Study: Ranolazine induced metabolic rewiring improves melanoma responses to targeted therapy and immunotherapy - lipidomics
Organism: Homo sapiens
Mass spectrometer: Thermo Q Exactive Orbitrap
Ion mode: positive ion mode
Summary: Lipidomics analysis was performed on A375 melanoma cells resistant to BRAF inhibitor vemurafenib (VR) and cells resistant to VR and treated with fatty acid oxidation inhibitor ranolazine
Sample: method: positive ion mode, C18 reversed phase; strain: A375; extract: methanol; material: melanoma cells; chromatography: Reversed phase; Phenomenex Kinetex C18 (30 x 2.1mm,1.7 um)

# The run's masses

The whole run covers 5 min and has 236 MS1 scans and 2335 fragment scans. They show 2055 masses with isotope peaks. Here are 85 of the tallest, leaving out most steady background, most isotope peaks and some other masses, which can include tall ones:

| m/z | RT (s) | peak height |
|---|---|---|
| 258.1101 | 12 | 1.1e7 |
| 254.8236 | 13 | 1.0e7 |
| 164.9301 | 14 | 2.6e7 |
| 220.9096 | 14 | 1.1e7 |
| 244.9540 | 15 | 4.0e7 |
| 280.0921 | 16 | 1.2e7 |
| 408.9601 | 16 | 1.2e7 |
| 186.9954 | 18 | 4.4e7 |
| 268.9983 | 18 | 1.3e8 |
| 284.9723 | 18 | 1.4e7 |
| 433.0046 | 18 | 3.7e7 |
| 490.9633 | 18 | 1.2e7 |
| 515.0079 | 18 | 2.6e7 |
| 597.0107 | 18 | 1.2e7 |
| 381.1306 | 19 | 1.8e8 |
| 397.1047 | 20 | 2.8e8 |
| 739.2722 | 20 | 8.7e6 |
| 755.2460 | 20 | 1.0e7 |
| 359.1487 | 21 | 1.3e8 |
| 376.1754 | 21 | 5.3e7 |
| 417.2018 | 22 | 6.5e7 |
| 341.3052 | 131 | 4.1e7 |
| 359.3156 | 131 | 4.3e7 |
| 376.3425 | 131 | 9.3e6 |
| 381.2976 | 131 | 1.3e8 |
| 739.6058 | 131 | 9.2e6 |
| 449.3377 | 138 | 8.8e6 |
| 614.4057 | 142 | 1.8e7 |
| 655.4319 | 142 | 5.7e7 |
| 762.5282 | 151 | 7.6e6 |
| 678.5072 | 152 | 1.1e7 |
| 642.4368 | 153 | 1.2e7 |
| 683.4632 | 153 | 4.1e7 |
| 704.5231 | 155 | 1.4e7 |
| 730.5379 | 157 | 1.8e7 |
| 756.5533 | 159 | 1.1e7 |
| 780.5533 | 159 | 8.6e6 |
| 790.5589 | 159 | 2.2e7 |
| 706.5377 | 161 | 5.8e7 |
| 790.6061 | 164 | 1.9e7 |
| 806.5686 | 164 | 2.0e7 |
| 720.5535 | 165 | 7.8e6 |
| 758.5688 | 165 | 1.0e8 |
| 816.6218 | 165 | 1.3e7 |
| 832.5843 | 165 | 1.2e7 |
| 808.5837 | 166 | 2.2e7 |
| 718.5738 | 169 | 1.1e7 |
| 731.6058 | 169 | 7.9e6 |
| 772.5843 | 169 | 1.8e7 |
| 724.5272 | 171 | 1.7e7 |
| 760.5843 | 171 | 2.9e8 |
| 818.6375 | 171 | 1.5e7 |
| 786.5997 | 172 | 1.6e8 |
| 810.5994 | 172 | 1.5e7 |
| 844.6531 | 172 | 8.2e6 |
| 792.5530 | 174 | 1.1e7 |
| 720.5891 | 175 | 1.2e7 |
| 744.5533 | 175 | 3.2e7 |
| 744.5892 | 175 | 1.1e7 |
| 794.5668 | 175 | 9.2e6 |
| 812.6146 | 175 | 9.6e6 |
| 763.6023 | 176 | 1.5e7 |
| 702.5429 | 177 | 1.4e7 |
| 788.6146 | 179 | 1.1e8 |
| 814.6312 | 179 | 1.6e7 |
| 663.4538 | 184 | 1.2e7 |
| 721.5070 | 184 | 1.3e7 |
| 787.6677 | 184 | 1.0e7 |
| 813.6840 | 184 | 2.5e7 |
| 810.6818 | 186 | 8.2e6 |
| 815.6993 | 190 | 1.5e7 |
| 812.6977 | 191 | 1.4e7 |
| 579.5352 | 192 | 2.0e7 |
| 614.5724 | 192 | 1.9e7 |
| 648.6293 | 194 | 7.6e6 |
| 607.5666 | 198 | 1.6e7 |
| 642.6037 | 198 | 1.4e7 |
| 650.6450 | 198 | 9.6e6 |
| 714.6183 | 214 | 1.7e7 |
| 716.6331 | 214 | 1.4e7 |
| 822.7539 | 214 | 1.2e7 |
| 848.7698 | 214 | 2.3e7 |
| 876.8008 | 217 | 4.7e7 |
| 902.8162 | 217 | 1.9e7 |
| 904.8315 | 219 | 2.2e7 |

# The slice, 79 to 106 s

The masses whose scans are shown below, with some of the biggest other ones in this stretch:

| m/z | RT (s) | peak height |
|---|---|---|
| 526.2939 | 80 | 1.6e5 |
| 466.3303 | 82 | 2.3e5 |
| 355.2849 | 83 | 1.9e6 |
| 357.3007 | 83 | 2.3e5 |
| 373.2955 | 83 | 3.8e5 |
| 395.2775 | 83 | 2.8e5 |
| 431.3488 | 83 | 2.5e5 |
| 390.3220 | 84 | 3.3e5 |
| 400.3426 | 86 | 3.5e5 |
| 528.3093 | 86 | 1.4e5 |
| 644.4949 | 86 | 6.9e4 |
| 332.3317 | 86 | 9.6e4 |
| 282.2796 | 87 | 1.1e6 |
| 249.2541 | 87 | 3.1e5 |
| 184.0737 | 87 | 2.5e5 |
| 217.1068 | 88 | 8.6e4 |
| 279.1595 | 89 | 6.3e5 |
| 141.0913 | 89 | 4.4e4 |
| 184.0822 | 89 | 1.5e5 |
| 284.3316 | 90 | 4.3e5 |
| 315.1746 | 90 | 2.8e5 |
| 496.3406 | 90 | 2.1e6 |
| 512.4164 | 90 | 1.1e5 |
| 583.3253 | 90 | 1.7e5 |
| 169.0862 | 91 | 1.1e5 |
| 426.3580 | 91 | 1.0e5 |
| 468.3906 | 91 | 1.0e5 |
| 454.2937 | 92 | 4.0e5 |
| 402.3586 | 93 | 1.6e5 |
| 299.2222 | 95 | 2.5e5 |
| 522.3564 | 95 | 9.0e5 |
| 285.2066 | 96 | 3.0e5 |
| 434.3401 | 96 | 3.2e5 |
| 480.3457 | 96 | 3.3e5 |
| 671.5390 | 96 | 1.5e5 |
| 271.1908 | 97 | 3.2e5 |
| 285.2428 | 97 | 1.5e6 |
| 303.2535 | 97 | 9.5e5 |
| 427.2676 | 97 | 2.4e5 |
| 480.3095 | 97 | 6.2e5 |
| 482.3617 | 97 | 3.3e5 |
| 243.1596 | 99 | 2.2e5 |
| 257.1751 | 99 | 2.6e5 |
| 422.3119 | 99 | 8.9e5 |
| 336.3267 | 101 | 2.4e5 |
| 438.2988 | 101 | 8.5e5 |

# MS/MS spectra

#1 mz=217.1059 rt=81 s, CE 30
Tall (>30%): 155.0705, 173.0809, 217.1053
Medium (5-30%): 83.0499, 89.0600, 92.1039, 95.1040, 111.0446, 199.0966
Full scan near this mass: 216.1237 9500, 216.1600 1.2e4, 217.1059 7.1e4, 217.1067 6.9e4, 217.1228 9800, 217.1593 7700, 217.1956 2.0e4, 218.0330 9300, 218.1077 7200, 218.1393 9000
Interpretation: Fragments with one fitting formula: 111.0446 C6H7O2+, 89.0600 C4H9O2+, 83.0499 C5H7O+. No formula scored well. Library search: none. The spectrum may be mixed.

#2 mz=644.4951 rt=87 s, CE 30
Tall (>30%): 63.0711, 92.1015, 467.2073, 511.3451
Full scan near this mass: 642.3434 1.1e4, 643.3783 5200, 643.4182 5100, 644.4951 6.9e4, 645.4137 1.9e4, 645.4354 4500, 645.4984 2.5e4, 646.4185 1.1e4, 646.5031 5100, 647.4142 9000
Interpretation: Best ion formula, uncertain: C32H70NO11+. This scan alone may not settle the call. Much of the strong signal is not assigned to this ion.

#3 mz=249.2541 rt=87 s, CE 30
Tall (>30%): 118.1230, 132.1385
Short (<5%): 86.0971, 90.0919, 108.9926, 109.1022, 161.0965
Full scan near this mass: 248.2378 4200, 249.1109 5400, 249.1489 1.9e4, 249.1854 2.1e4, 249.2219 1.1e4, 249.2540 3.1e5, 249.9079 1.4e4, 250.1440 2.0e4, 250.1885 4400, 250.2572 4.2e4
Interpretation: Fragments with one fitting formula: 132.1385 C7H18NO+, 118.1230 C6H16NO+. No formula scored well. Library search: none.

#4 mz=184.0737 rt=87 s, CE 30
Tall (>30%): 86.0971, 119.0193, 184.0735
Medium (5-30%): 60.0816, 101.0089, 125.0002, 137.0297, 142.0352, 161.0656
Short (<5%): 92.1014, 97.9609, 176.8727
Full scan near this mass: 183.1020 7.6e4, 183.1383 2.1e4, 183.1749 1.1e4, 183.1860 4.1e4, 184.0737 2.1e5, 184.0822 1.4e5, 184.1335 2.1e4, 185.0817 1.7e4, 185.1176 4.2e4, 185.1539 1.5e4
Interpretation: Ion formula C5H15NO4P+; adduct and structure open. Possibly formed in the source.

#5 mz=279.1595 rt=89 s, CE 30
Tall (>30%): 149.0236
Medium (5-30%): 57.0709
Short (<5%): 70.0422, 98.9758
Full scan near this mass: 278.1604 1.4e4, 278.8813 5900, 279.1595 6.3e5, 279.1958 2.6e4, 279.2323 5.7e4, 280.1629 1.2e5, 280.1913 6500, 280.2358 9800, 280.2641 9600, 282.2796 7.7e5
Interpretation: Tentatively Diisobutyl phthalate, CC(C)COC(=O)c1ccccc1C(=O)OCC(C)C or a related isomer (C16H22O4, [M+H]+). Class: Benzene and substituted derivatives.
Peak formulas, by exact mass: 57.0709 C4H9+ | 149.0236 C8H5O3+ loss of C8H18O

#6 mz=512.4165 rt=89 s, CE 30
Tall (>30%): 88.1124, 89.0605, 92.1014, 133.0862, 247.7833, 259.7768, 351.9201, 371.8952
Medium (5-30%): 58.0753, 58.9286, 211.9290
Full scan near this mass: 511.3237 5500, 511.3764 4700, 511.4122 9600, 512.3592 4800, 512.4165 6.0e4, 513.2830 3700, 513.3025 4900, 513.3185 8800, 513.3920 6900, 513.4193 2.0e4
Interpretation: Best ion formula, uncertain: C26H58NO8+. Much of the strong signal is not assigned to this ion.

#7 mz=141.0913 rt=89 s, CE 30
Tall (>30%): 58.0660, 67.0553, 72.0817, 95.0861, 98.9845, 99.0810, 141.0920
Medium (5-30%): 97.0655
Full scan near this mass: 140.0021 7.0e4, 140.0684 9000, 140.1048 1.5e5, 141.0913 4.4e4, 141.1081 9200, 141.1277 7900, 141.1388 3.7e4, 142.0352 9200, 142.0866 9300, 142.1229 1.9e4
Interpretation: Likely formula C8H12O2 ([M+H]+, ion C8H13O2+). The spectrum may be mixed.
Peak formulas, by exact mass: 67.0553 C5H7+ loss of C3H6O2 | 95.0861 C7H11+ loss of CH2O2 | 97.0655 C6H9O+ loss of C2H4O | 99.0810 C6H11O+ loss of C2H2O | 141.0920 C8H13O2+ precursor

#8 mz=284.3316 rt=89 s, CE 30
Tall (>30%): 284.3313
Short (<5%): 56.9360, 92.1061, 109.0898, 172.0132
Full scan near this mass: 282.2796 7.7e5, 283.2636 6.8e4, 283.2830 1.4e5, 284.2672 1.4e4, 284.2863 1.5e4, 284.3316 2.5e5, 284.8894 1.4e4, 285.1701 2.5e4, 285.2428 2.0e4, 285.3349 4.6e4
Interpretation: Best ion formula, uncertain: C19H42N+.

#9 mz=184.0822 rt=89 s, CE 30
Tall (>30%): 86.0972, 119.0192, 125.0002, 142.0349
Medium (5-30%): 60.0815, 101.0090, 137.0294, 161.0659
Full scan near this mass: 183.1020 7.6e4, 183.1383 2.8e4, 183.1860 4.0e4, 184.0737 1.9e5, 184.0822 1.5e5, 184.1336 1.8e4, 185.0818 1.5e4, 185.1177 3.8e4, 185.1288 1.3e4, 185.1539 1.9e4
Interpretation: Precursor loses C3H6 to 142.0349. No formula scored well. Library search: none. The spectrum may be mixed.

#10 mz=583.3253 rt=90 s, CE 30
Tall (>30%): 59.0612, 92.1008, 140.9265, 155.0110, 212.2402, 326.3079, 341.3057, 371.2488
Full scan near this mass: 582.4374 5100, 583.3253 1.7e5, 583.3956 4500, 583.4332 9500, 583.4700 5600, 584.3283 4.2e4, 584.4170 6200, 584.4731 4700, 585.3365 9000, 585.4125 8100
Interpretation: Best ion formula, uncertain: C27H52O11P+. This scan alone may not settle the call.

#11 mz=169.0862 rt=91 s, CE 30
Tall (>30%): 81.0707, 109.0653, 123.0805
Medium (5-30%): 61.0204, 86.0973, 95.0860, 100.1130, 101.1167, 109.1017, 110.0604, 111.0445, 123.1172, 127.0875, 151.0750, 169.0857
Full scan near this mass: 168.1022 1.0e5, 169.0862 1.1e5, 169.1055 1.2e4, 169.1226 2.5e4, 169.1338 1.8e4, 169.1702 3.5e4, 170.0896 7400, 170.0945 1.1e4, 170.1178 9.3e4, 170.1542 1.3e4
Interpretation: Precursor loses CH2O2 to 123.0805, C2H4O2 to 109.0653. Fragments with one fitting formula: 127.0875 C6H11N2O+, 111.0445 C6H7O2+, 110.0604 C6H8NO+, 109.1017 C8H13+, 109.0653 C7H9O+, 95.0860 C7H11+, 81.0707 C6H9+. No formula scored well. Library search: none. The spectrum may be mixed.

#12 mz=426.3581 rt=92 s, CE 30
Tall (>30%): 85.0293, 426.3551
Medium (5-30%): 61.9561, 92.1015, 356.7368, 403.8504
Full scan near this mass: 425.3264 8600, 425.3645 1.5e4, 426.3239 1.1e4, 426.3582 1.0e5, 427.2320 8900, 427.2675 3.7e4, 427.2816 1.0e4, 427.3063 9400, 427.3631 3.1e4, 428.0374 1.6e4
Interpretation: Best ion formula, uncertain: C25H48NO4+. Class: Fatty Acyls.
Peak formulas, by exact mass: 85.0293 C4H5O2+

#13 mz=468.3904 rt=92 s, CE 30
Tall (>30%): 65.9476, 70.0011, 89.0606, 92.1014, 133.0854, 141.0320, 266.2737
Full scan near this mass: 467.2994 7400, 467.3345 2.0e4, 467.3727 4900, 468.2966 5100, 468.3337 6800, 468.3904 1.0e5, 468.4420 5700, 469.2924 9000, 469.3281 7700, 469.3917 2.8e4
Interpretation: Ion formula C24H54NO7+; adduct and structure open. This scan alone may not settle the call.

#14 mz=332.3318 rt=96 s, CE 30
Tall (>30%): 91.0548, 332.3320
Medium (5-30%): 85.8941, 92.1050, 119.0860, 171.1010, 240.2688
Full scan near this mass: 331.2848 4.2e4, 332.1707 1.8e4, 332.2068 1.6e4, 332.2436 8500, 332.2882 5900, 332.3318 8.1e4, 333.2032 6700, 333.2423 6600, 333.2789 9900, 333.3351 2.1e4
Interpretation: Tentatively Benzyl-dimethyl-tetradecylammonium, CCCCCCCCCCCCCC[N+](C)(C)Cc1ccccc1 or a related isomer (C23H42N, [M]+).

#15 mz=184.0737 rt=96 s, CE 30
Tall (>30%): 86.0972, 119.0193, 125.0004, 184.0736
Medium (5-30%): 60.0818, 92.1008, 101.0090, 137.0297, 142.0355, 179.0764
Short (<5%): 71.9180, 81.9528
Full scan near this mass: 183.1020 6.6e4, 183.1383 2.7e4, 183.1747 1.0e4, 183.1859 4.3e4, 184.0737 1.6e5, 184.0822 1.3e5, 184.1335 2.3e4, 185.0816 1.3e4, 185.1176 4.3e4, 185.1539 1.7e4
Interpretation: Ion formula C5H15NO4P+; adduct and structure open. Possibly formed in the source. The spectrum may be mixed.

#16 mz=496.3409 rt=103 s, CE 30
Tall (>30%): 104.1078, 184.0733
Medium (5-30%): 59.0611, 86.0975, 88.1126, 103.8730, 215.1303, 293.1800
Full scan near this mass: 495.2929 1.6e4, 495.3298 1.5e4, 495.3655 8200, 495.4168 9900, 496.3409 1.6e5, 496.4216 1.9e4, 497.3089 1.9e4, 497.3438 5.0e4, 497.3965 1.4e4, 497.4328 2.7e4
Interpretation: Lipid: LPC 16:0 (C24H50NO7P, [M+H]+).
Peak formulas, by exact mass: 86.0975 C5H12N+ | 88.1126 C5H14N+ | 104.1078 C5H14NO+

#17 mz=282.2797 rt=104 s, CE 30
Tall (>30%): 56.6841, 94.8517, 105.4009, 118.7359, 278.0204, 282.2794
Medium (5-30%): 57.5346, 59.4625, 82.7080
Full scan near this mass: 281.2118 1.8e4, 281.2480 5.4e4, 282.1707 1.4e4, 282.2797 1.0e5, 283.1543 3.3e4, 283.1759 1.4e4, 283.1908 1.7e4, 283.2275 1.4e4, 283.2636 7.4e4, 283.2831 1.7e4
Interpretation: Best ion formula, uncertain: C18H36NO+. This scan alone may not settle the call. Much of the strong signal is not assigned to this ion.

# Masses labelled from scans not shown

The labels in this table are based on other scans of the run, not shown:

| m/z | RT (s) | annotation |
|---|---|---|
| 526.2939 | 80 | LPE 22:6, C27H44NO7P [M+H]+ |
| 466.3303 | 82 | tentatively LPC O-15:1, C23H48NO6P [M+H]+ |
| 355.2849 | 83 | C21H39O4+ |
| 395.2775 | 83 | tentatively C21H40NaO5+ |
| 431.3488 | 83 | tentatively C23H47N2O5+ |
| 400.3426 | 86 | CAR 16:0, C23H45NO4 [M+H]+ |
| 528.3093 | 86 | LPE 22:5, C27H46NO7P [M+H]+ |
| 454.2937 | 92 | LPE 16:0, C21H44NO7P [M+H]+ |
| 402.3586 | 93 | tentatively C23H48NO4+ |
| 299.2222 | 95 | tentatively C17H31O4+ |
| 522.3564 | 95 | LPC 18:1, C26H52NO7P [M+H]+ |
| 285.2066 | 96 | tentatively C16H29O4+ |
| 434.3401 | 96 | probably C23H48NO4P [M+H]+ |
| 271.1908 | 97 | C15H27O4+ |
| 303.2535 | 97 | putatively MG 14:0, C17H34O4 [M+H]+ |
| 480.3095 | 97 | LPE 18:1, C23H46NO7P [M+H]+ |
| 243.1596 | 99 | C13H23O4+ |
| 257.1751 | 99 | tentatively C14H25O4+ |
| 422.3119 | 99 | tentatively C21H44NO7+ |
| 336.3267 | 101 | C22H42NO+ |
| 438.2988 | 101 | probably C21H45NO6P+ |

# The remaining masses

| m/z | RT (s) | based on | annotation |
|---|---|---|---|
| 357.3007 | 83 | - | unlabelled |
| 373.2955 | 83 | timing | probably [M+H]+ of the molecule that gives 395.2775 (tentatively C21H40O5) |
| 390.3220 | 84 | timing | probably [M+NH4]+ of the molecule that gives 395.2775 (tentatively C21H40O5) |
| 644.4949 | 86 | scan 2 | tentatively C32H70NO11+ (the spectrum may be mixed) |
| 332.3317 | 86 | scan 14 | tentatively Benzyl-dimethyl-tetradecylammonium or an isomer, C23H42N [M]+, usually a lab contaminant |
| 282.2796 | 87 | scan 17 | tentatively C18H36NO+ (the spectrum may be mixed) |
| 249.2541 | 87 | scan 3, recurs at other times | unlabelled (perhaps background, or a peak's tail) |
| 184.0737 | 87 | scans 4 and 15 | probably C5H15NO4P+ |
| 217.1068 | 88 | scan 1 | unlabelled |
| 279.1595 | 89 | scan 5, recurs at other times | tentatively Diisobutyl phthalate or an isomer, C16H22O4 [M+H]+, usually a lab contaminant (perhaps background, or a peak's tail) |
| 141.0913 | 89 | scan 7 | probably C8H12O2 [M+H]+ (the spectrum may be mixed) |
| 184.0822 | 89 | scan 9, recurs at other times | unlabelled (perhaps background, or a peak's tail) |
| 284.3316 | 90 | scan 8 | tentatively C19H42N+ |
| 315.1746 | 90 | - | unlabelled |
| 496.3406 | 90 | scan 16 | LPC 16:0, C24H50NO7P [M+H]+ |
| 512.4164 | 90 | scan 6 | tentatively C26H58NO8+ (the spectrum may be mixed) |
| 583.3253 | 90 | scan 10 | tentatively C27H52O11P+ |
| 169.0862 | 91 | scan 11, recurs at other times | unlabelled (perhaps background, or a peak's tail) |
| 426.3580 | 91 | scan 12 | tentatively C25H48NO4+ |
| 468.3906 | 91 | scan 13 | probably C24H54NO7+ |
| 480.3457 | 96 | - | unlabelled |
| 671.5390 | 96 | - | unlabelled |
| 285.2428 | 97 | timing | probably [M+H-H2O]+ of the molecule that gives 303.2535 (putatively MG 14:0) |
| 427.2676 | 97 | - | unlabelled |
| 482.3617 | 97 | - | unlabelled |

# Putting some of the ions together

- At 83 s, 3 masses probably come from one molecule, C21H40O5: 395.2775 [M+Na]+, 373.2955 [M+H]+ and 390.3220 [M+NH4]+.
- At 97 s, 2 masses probably come from one molecule, putatively MG 14:0 (C17H34O4): 303.2535 [M+H]+ and 285.2428 [M+H-H2O]+.